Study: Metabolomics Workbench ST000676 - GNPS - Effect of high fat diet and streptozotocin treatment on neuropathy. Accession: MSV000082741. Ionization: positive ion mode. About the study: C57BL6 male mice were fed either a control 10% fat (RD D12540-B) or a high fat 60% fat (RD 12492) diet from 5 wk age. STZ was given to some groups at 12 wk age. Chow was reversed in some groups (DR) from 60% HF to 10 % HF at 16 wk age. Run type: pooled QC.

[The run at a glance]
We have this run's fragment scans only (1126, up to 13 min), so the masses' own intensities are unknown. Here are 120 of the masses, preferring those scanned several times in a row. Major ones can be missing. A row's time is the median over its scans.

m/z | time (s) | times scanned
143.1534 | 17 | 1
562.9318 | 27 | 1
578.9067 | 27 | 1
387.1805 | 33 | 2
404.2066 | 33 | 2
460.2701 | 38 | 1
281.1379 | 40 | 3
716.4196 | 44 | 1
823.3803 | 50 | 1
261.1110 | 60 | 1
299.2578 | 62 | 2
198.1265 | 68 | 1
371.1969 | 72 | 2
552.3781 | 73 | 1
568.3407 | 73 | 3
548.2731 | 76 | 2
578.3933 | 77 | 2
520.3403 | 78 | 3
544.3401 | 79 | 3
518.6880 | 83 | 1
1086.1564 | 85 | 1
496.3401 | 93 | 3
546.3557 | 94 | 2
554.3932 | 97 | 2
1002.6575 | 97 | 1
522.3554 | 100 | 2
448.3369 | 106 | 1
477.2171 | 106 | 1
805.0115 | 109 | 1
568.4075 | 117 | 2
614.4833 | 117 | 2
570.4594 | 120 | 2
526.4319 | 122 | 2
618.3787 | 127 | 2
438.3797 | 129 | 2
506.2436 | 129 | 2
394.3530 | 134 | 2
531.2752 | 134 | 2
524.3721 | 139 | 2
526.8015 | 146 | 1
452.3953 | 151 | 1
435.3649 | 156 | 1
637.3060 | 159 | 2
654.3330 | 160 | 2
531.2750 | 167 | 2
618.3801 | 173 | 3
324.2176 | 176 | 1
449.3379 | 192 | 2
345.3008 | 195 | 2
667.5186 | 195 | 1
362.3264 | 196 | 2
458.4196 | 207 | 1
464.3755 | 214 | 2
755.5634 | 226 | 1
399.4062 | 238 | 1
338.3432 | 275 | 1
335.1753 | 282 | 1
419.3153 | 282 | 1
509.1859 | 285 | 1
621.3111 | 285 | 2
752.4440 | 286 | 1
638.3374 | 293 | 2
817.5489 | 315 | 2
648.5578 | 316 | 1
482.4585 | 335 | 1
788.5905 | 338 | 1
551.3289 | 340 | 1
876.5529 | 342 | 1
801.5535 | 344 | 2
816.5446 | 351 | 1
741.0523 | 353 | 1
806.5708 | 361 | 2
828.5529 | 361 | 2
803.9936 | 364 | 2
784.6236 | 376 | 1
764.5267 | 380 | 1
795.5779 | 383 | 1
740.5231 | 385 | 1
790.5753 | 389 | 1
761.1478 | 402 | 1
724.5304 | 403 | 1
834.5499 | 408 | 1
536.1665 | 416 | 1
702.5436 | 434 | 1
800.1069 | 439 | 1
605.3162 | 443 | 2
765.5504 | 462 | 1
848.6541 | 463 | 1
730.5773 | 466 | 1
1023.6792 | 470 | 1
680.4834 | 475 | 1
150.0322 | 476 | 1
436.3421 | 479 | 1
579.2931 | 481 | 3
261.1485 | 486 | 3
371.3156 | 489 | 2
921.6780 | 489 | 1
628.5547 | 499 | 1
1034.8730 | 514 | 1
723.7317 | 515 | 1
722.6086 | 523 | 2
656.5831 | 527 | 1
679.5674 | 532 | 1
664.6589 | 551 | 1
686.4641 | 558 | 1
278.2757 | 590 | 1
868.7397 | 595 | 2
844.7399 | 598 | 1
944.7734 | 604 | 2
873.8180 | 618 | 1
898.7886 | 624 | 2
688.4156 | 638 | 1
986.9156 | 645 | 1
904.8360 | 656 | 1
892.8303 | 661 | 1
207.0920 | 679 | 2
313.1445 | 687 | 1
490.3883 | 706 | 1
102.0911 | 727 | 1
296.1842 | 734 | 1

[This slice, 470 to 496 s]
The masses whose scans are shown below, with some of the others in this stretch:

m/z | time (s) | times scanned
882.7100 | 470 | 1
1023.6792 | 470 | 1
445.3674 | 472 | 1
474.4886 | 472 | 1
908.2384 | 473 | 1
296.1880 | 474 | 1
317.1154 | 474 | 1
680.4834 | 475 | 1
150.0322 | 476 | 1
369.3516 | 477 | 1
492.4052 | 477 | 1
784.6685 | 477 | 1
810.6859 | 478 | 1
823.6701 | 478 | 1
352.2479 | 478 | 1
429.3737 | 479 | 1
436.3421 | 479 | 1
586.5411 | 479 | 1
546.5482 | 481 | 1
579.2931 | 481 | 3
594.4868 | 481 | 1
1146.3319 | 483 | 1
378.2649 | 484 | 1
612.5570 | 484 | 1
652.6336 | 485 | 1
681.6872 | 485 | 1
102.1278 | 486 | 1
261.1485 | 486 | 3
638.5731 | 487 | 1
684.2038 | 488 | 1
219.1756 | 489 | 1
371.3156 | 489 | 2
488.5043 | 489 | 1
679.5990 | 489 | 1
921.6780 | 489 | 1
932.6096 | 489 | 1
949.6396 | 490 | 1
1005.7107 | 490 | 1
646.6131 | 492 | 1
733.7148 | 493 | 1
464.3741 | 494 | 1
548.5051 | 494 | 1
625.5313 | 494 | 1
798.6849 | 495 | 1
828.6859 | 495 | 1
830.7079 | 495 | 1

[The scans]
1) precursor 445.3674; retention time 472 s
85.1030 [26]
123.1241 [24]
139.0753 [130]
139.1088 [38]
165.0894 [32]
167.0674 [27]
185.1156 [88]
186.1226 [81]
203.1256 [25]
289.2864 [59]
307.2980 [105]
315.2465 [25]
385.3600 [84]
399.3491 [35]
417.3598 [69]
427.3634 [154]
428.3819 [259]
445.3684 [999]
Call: Tentative composition C29H49O3+. A better scan would help confirm this.

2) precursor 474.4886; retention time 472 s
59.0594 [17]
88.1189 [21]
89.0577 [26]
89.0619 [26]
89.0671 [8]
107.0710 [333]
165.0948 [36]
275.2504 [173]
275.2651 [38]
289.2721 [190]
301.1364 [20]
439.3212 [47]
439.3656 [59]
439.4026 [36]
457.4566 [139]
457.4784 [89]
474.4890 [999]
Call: Tentative composition C29H64NO3+. A better scan would help confirm this.

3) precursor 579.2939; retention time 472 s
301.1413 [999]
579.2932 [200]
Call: Composition C32H44NaO8+; not identified further. A better scan would help confirm this. Confidence 0.97.

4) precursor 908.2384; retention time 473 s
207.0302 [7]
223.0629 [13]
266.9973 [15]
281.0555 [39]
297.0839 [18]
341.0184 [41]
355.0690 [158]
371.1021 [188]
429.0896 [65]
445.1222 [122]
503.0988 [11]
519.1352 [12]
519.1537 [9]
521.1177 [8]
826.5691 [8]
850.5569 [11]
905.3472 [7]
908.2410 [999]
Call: Reads as siloxane background ion. Confidence 0.95.

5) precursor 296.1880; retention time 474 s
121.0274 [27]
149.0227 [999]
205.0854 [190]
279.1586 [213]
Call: [M+NH4]+ of C16H22O4; probably Dibutyl phthalate, CCCCOC(=O)c1ccccc1C(=O)OCCCC or a near isomer. Confidence 0.90. Likely class: Benzene and substituted derivatives.
Assigned peaks:
149.0227 C8H5O3+
279.1586 C16H23O4+
Possible structures for C16H22O4 [M+NH4]+ (probability):
45% Dibutyl phthalate, CCCCOC(=O)c1ccccc1C(=O)OCCCC
3% Diisobutyl phthalate, CC(C)COC(=O)c1ccccc1C(=O)OCC(C)C
52% none of these

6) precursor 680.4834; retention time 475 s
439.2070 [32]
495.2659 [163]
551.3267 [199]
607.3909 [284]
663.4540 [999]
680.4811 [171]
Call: [M+NH4]+ of C42H63O4P; probably Tris(2,4-di-tert-butylphenyl)phosphate, CC(C)(C)c1ccc(OP(=O)(Oc2ccc(C(C)(C)C)cc2C(C)(C)C)Oc2ccc(C(C)(C)C)cc2C(C)(C)C)c(C(C)(C)C)c1 or a near isomer. Confidence 0.75. Likely class: Organic phosphoric acids and derivatives.
Assigned peaks:
495.2659 C30H40O4P+
551.3267 C34H48O4P+
607.3909 C38H56O4P+
663.4540 C42H64O4P+
680.4811 C42H67NO4P+ precursor
Possible structures for C42H63O4P [M+NH4]+ (probability):
39% Tris(2,4-di-tert-butylphenyl)phosphate, CC(C)(C)c1ccc(OP(=O)(Oc2ccc(C(C)(C)C)cc2C(C)(C)C)Oc2ccc(C(C)(C)C)cc2C(C)(C)C)c(C(C)(C)C)c1
61% none of these

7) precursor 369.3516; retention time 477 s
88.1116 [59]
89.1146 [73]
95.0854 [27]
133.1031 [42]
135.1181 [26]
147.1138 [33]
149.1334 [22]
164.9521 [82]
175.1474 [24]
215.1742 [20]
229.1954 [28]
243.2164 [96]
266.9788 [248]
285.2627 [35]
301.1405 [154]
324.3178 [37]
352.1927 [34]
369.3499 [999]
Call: Tentative composition C27H45+. May be an in-source fragment.

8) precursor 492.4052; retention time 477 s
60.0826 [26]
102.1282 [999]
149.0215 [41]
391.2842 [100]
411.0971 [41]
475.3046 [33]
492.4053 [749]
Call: Tentative composition C30H54NO4+. A better scan would help confirm this. Confidence 0.66.
Assigned peaks:
102.1282 C6H16N+
391.2842 C24H39O4+
492.4053 C30H54NO4+ precursor

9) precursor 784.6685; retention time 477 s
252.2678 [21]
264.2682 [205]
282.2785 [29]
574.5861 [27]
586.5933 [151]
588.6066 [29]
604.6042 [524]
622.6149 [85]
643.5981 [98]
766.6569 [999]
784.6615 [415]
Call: C46H90NO8+; most likely C46H89NO8 as [M+H]+. No structure assigned. Confidence 1.00. Likely class: Sphingolipids.
Assigned peaks:
264.2682 C18H34N+
586.5933 C40H76NO+
604.6042 C40H78NO2+
622.6149 C40H80NO3+
643.5981 C43H79O3+
766.6569 C46H88NO7+
784.6615 C46H90NO8+ precursor

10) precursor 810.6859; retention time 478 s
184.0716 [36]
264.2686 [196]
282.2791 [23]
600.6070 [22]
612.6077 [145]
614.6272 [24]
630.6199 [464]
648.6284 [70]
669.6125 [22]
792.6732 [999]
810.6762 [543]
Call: Tentatively the lipid HexCer 42:2;O2 (C48H91NO8, [M+H]+). Confidence 0.55.
Assigned peaks:
264.2686 C18H34N+
612.6077 C42H78NO+
630.6199 C42H80NO2+
648.6284 C42H82NO3+
792.6732 C48H90NO7+
810.6762 C48H92NO8+ precursor

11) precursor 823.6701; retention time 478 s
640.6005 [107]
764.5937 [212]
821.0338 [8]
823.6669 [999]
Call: C46H93N2NaO6P+; most likely C46H93N2O6P as [M+Na]+. No structure assigned. Confidence 0.99. Likely class: Sphingolipids.
Assigned peaks:
764.5937 C43H84NNaO6P+
823.6669 C46H93N2NaO6P+ precursor

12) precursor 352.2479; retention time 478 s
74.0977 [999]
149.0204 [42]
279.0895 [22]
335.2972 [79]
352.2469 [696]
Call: Composition C20H34NO4+; not identified further. A better scan would help confirm this.

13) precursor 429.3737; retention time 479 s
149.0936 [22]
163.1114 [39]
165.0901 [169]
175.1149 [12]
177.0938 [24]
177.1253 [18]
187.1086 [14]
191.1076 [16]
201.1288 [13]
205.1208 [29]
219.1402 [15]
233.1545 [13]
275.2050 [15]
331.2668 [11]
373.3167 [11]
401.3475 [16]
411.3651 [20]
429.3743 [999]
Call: Composition C29H49O2+; not identified further. Confidence 0.97. Likely class: Prenol lipids. A better scan would help confirm this.
Assigned peaks:
163.1114 C11H15O+
165.0901 C10H13O2+
191.1076 C12H15O2+
205.1208 C13H17O2+
233.1545 C15H21O2+
429.3743 C29H49O2+ precursor
Possible structures for C29H48O2 [M+H]+ (probability):
24% Cc1c(C)c2c(c(C)c1O)C=CC(C)(CCCC(C)CCCC(C)CCCC(C)C)O2
4% C=C(C)C(CCC(C)CCCC(C)C)CCC1(C)CCc2c(C)c(O)c(C)c(C)c2O1
72% none of these

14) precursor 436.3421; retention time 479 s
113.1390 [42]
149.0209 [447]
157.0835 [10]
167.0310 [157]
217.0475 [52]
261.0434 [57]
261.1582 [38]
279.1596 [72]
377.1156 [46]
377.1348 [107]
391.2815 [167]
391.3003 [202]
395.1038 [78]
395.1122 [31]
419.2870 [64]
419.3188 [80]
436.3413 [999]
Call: Composition C26H46NO4+; not identified further. A better scan would help confirm this.

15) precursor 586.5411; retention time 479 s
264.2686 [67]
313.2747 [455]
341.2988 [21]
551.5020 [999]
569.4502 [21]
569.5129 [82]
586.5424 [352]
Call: Lipid: DG 16:0_16:0 (C35H68O5, [M+NH4]+).
Assigned peaks:
264.2686 C18H34N+
313.2747 C19H37O3+
551.5020 C35H67O4+
569.5129 C35H69O5+
586.5424 C35H72NO5+ precursor

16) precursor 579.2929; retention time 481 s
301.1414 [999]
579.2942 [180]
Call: Composition C32H44NaO8+; not identified further. A better scan would help confirm this. Confidence 0.93.

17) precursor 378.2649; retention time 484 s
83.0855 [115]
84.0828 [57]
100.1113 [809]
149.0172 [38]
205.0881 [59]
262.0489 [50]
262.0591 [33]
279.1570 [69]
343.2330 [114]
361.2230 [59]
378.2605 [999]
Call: C22H36NO4+; most likely C22H35NO4 as [M+H]+. No structure assigned. Confidence 0.81. Likely class: Benzene and substituted derivatives.
Assigned peaks:
83.0855 C6H11+
100.1113 C6H14N+
279.1570 C16H23O4+
378.2605 C22H36NO4+ precursor

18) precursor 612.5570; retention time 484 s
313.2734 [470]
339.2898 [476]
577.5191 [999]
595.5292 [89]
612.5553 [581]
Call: Lipid: DG 16:0_18:1 (C37H70O5, [M+NH4]+). Chain lengths come from the fragments; sn-positions and double-bond positions are open.
Assigned peaks:
313.2734 C19H37O3+
339.2898 C21H39O3+
577.5191 C37H69O4+
595.5292 C37H71O5+
612.5553 C37H74NO5+ precursor

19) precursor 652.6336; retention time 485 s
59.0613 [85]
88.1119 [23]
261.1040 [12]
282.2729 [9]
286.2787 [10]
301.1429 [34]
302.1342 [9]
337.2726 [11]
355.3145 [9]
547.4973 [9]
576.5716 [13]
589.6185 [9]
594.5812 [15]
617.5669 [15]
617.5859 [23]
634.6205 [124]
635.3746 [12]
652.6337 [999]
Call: Precursor loses H2O to 634.6205. By mass alone: 88.1119 C5H14N+, 59.0613 C2H7N2+. Ranked ion formulas (unconfirmed): C40H82N3O3+, score 0.14.

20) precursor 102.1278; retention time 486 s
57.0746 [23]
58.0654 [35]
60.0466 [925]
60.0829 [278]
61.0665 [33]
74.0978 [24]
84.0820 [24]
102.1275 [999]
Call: Tentative composition C6H16N+.

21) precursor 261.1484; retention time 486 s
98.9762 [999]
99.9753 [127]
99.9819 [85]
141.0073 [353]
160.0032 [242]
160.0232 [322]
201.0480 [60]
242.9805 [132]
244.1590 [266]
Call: Tentative composition C16H21O3+. May be an in-source fragment.

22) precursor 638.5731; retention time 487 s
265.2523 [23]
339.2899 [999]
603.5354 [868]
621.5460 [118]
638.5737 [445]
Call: Fragments are those of a diacylglycerol. Mass fits DG 18:1_18:1, C39H72O5, as [M+NH4]+.
Assigned peaks:
339.2899 C21H39O3+
603.5354 C39H71O4+
621.5460 C39H73O5+
638.5737 C39H76NO5+ precursor

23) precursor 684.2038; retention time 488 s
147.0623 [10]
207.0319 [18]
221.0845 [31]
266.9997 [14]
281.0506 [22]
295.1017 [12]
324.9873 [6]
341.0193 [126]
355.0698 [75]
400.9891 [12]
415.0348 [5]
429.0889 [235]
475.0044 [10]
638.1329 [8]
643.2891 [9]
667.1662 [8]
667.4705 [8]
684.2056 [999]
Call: Reads as siloxane background ion. Confidence 0.95.

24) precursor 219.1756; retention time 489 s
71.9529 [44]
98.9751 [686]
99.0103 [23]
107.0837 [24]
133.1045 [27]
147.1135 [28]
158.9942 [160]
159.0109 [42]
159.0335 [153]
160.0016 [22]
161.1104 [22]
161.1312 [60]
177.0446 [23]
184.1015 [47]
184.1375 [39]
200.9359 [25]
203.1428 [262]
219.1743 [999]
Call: Tentative composition C15H23O+. This spectrum alone may not be enough to confirm it.

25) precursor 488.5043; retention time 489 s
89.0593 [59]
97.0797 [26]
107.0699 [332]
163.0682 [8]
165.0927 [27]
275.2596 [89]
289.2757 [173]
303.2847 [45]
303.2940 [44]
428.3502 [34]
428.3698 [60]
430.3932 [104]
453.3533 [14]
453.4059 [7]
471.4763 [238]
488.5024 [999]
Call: Precursor loses NH3 to 471.4763. By mass alone: 107.0699 C4H11O3+, 89.0593 C4H9O2+. Commonly read as 89.0593 (polyethylene glycol unit), though other structures fit.

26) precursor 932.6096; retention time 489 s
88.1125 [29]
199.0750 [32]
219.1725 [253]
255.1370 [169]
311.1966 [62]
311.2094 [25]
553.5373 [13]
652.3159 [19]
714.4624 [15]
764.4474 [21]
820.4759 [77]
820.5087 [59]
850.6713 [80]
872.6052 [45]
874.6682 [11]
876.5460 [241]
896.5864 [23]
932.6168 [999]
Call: Precursor loses C4H8 to 876.5460. By mass alone: 88.1125 C5H14N+.

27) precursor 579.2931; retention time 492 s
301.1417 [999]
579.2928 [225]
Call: Tentative composition C32H44NaO8+. A better scan would help confirm this. Confidence 0.89.

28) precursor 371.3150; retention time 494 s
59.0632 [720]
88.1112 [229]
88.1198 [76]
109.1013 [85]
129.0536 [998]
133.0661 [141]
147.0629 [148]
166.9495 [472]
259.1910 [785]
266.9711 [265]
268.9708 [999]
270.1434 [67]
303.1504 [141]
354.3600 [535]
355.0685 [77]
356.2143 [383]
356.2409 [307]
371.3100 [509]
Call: Tentative composition C22H43O4+. This spectrum alone may not be enough to confirm it.

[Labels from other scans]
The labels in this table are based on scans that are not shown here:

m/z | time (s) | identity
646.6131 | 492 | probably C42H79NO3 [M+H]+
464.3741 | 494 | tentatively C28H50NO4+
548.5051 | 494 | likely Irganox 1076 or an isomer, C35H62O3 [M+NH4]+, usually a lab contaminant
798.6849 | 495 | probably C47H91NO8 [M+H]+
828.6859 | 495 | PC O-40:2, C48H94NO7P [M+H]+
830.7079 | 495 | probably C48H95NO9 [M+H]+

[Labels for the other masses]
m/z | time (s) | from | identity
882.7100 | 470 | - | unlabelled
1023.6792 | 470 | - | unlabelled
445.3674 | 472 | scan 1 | tentatively C29H49O3+
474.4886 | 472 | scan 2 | tentatively C29H64NO3+
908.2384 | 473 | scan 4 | probably a siloxane background ion
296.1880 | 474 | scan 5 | likely Dibutyl phthalate or an isomer, C16H22O4 [M+NH4]+, usually a lab contaminant
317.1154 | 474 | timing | probably [M+K]+ of the molecule that gives 296.1880 (likely Dibutyl phthalate or an isomer), usually a lab contaminant
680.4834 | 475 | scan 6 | likely Tris(2,4-di-tert-butylphenyl)phosphate or an isomer, C42H63O4P [M+NH4]+, usually a lab contaminant
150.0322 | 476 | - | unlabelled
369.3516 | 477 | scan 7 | tentatively C27H45+
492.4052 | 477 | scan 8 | tentatively C30H54NO4+
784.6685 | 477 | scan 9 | probably C46H89NO8 [M+H]+
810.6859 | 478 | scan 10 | tentatively HexCer 42:2;O2, C48H91NO8 [M+H]+
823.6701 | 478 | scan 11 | probably C46H93N2O6P [M+Na]+
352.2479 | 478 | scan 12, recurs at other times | probably C20H34NO4+ (perhaps background, or a peak's tail)
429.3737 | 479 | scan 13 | probably C29H49O2+
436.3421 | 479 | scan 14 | probably C26H46NO4+
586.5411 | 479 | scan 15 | DG 16:0_16:0, C35H68O5 [M+NH4]+
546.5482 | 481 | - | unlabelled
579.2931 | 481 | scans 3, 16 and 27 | probably C32H44NaO8+
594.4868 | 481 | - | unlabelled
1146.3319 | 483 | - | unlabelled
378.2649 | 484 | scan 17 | probably C22H35NO4 [M+H]+
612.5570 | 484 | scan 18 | DG 16:0_18:1, C37H70O5 [M+NH4]+
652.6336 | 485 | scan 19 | unlabelled
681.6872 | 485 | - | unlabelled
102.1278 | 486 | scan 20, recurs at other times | tentatively C6H16N+ (perhaps background, or a peak's tail)
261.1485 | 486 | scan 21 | tentatively C16H21O3+
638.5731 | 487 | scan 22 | DG 18:1_18:1, C39H72O5 [M+NH4]+
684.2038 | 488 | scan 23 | probably a siloxane background ion
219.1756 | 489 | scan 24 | tentatively C15H23O+
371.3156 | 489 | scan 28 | tentatively C22H43O4+
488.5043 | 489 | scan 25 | unlabelled
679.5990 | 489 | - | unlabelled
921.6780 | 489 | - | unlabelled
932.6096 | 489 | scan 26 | unlabelled
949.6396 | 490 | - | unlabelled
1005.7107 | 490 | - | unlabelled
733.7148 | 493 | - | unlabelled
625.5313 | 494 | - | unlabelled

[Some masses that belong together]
- At 474 s, 2 masses probably come from one molecule, likely Dibutyl phthalate or an isomer (C16H22O4), usually a lab contaminant: 296.1880 [M+NH4]+ and 317.1154 [M+K]+.